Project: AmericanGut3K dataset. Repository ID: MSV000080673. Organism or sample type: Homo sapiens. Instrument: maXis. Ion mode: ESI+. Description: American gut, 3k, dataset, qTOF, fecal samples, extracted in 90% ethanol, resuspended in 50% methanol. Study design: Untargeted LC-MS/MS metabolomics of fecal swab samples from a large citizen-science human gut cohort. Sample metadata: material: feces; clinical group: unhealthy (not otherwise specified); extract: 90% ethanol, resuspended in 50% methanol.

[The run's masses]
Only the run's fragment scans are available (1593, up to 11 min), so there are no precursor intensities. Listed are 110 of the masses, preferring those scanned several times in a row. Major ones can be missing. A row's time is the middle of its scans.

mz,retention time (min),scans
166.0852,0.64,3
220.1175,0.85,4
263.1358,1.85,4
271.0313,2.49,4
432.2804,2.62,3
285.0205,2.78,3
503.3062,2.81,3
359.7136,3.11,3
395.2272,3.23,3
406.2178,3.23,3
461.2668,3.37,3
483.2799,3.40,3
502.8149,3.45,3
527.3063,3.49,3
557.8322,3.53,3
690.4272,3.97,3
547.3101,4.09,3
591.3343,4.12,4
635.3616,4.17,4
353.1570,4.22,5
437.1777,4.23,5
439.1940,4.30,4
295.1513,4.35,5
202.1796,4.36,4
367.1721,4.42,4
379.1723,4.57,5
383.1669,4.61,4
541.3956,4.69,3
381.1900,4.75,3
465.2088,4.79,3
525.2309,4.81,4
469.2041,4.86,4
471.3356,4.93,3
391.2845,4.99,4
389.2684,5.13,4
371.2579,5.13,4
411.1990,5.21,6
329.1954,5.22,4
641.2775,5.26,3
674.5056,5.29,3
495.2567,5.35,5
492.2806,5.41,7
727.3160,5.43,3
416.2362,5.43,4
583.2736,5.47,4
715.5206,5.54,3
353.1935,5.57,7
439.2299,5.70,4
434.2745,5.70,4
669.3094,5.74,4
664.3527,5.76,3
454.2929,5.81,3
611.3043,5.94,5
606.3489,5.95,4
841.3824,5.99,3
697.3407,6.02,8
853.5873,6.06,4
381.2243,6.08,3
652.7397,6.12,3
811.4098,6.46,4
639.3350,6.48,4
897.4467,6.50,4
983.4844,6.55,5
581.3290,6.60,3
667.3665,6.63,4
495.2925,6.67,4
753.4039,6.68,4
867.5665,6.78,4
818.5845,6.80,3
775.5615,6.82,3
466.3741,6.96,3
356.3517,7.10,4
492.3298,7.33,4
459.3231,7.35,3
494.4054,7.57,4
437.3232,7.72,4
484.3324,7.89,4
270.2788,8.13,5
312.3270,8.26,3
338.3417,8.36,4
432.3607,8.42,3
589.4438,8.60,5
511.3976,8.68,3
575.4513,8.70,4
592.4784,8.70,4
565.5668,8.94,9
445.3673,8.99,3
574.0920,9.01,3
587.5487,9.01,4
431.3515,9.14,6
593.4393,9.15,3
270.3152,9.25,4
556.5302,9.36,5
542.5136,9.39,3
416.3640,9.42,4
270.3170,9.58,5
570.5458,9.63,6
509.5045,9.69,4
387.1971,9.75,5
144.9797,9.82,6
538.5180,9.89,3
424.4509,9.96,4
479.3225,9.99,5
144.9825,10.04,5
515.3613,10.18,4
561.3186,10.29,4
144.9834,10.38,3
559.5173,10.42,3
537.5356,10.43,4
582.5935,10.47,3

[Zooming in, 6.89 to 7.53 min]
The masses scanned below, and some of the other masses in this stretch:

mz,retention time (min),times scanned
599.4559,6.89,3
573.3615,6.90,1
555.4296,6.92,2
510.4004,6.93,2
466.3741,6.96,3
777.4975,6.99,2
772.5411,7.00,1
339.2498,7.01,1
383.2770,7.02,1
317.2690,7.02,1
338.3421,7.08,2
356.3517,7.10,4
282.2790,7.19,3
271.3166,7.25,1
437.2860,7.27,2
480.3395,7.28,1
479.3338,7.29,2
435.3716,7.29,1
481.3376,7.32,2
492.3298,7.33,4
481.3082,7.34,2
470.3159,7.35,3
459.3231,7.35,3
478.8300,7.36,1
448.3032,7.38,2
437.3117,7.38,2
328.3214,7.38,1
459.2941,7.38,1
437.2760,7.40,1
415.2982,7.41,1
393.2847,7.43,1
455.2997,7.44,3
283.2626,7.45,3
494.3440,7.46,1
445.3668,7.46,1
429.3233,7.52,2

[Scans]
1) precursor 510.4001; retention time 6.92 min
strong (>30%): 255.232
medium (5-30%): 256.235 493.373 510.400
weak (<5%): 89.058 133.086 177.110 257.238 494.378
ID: Tentatively CCCCCCCCCCCCCC(=O)OCCOCCOCCOCCOCCOCCO or a related isomer (C26H52O8, [M+NH4]+). Class: Fatty Acyls.

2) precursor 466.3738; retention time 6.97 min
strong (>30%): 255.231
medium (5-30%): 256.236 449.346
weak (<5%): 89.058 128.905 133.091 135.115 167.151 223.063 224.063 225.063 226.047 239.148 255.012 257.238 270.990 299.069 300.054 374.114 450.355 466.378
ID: Tentatively CCCCCCCCCCCCCC(=O)OCCOCCOCCOCCOCCO or a related isomer (C24H48O7, [M+NH4]+). Class: Fatty Acyls.

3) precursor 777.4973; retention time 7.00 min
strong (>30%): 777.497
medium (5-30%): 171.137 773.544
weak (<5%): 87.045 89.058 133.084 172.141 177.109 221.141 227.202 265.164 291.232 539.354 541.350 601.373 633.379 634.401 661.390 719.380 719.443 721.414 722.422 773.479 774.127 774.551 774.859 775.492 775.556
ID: Ion formula probably C38H74NaO14+.

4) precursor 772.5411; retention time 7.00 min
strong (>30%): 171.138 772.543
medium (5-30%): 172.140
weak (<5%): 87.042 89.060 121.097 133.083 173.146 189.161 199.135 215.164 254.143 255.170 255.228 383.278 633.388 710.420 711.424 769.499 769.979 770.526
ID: Tentatively CCCCCCCC(=O)OCCOCCOCCOCCOCCOCCOCCOCCOCCOCCOCCOC(=O)CCCCCCC or a related isomer (C38H74O14, [M+NH4]+). This scan alone may not settle the call.
Candidates for C38H74O14 [M+NH4]+, with the chance of each:
- CCCCCCCC(=O)OCCOCCOCCOCCOCCOCCOCCOCCOCCOCCOCCOC(=O)CCCCCCC, p=0.23
- CCCCCCCCCC(=O)OCCOCCOCCOCCOCCOCCOCCOCCOCCOCCOCCOC(=O)CCCCC, p=0.19
- CCCCCCCC(=O)OCCOCCOCCOCCOCCOCCOCCOCCOCCOCCOCCOC(=O)C(CC)CCCC, p=0.11
- CCCCC(CC)C(=O)OCCOCCOCCOCCOCCOCCOCCOCCOCCOCCOCCOC(=O)C(CC)CCCC, p=0.04
- something else, p=0.43

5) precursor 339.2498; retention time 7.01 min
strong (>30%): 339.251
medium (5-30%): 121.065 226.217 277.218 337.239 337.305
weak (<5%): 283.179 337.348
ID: Ion formula probably C18H36NaO4+. This scan alone may not settle the call.

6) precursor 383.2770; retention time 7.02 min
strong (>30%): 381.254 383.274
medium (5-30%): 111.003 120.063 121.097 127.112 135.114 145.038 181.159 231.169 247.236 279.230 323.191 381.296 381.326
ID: Ion formula probably C22H39O5+. This scan alone may not settle the call.

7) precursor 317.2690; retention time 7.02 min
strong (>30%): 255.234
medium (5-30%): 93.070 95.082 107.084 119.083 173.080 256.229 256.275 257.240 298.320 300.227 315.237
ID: Ion C18H37O4+, likely [M+H]+ of C18H36O4; structure open.

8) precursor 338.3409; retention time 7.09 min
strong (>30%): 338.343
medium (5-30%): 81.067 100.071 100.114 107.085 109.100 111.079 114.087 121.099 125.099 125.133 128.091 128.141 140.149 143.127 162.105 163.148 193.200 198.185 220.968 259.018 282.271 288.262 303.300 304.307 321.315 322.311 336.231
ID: Ion formula probably C22H44NO+.

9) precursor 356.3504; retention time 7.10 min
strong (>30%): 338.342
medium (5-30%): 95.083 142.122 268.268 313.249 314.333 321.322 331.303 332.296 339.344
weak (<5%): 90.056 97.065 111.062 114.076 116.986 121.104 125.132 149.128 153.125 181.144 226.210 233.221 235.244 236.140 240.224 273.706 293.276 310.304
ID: Ion formula probably C22H46NO2+.

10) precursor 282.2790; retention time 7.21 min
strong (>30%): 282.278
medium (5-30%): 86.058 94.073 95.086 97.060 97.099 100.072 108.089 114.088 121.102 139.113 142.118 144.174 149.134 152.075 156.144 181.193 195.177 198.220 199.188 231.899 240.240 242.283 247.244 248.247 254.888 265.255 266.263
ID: Ion formula probably C18H36NO+. This scan alone may not settle the call.

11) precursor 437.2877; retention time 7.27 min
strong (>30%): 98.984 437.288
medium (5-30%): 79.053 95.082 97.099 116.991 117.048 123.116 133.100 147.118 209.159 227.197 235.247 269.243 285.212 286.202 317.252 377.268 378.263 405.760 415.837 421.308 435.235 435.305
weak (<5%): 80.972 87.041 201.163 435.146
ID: Ion formula probably C23H42NaO6+. This scan alone may not settle the call.

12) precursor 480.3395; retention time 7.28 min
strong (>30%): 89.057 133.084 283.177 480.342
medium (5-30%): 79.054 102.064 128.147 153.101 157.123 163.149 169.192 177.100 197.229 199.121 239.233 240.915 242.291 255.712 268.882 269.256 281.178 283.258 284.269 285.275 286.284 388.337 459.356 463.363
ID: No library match. Formula: undetermined. By mass alone: 157.123 C9H17O2+, 79.054 C6H7+.

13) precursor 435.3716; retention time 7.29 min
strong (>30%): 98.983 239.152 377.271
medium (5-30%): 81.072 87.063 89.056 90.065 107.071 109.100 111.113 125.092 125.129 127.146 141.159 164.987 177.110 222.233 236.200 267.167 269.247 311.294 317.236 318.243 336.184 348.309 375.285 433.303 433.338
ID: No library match. Formula: undetermined. By mass alone: 109.100 C8H13+, 107.071 C4H11O3+.

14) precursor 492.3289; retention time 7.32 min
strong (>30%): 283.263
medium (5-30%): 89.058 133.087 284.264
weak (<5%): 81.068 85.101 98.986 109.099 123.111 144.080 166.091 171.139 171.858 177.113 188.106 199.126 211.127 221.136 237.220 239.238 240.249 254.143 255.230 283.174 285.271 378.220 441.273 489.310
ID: Ion formula probably C28H46NO6+. This scan alone may not settle the call.

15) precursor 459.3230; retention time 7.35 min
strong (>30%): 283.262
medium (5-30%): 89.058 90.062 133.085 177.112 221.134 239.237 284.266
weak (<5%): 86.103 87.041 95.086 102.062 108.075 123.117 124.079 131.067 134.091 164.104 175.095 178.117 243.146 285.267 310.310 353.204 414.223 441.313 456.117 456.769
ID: Ion formula probably C27H43N2O4+. This scan alone may not settle the call.

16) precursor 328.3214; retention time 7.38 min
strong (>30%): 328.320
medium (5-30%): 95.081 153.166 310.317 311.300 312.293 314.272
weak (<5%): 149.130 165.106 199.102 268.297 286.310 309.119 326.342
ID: Ion formula C20H42NO2+; adduct and structure open.

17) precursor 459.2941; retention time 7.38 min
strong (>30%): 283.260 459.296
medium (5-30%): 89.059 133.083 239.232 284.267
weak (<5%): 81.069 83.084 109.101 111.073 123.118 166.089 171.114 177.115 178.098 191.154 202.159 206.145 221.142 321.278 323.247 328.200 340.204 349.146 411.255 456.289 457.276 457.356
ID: Ion formula probably C24H43O8+. This scan alone may not settle the call.

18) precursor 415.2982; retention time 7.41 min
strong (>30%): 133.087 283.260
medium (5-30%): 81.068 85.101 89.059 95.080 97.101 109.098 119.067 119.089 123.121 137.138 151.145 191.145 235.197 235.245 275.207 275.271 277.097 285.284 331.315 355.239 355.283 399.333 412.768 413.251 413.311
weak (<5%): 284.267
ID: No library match. Formula: undetermined. By mass alone: 133.087 C6H13O3+, 97.101 C7H13+, 89.059 C4H9O2+, 85.101 C6H13+.

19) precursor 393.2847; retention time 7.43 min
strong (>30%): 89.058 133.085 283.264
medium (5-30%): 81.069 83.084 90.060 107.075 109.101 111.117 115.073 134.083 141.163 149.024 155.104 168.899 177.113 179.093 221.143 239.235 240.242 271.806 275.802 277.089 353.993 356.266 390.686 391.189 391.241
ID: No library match. Formula: undetermined. By mass alone: 141.163 C10H21+, 111.117 C8H15+, 109.101 C8H13+, 81.069 C6H9+.

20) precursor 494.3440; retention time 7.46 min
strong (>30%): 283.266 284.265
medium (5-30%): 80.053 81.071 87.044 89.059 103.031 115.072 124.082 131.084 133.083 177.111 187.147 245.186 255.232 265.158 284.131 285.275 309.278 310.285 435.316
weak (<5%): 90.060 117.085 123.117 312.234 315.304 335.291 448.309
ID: Ion formula probably C28H48NO6+. This scan alone may not settle the call.

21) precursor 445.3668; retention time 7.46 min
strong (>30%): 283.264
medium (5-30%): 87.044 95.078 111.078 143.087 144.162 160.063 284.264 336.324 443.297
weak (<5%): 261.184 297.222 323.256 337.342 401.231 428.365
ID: Ion formula C29H49O3+; adduct and structure open. This scan alone may not settle the call.

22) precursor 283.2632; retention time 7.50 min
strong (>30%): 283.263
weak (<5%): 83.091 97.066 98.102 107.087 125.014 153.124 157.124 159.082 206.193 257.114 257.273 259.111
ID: Ion formula probably C18H35O2+.

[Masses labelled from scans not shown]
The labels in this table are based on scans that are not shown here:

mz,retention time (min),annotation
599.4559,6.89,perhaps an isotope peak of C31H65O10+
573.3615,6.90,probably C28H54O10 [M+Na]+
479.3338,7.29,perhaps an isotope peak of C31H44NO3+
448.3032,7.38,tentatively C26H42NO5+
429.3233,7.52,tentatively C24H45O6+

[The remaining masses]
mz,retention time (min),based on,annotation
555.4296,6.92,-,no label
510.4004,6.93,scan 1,"tentatively CCCCCCCCCCCCCC(=O)OCCOCCOCCOCCOCCOCCO or an isomer, C26H52O8 [M+NH4]+, usually a lab contaminant"
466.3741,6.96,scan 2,"tentatively CCCCCCCCCCCCCC(=O)OCCOCCOCCOCCOCCO or an isomer, C24H48O7 [M+NH4]+, usually a lab contaminant"
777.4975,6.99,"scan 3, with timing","probably [M+Na]+ of the molecule that gives 772.5411 (C38H74O14), usually a lab contaminant"
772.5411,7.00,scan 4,"tentatively CCCCCCCC(=O)OCCOCCOCCOCCOCCOCCOCCOCCOCCOCCOCCOC(=O)CCCCCCC or an isomer, C38H74O14 [M+NH4]+, usually a lab contaminant"
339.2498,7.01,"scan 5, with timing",probably [M+Na]+ of the molecule that gives 317.2690 (C18H36O4)
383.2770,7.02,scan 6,tentatively C22H39O5+
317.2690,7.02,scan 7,probably C18H36O4 [M+H]+
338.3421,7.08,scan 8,tentatively C22H44NO+
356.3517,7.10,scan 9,tentatively C22H46NO2+
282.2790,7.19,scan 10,tentatively C18H36NO+
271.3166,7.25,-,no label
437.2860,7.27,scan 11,tentatively C23H42NaO6+
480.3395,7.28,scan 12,no label
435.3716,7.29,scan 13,no label
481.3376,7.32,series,"likely an ethoxylated polymer, one of a series with steps of C2H4O"
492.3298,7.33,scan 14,tentatively C28H46NO6+
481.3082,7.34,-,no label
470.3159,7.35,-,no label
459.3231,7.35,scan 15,tentatively C27H43N2O4+
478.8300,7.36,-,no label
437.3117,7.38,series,"likely an ethoxylated polymer, one of a series with steps of C2H4O"
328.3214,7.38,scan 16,probably C20H42NO2+
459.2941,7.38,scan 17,tentatively C24H43O8+
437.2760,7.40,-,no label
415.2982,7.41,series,"likely an ethoxylated polymer, one of a series with steps of C2H4O"
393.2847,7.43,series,"likely an ethoxylated polymer, one of a series with steps of C2H4O"
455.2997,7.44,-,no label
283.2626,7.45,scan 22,tentatively C18H35O2+
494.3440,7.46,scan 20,tentatively C28H48NO6+
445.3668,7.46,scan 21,probably C29H49O3+

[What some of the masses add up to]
- At 7.00 min, 2 masses probably come from one molecule, tentatively CCCCCCCC(=O)OCCOCCOCCOCCOCCOCCOCCOCCOCCOCCOCCOC(=O)CCCCCCC or an isomer (C38H74O14), usually a lab contaminant: 772.5411 [M+NH4]+ and 777.4975 [M+Na]+.
- At 7.02 min, 2 masses probably come from one molecule, C18H36O4: 317.2690 [M+H]+ and 339.2498 [M+Na]+.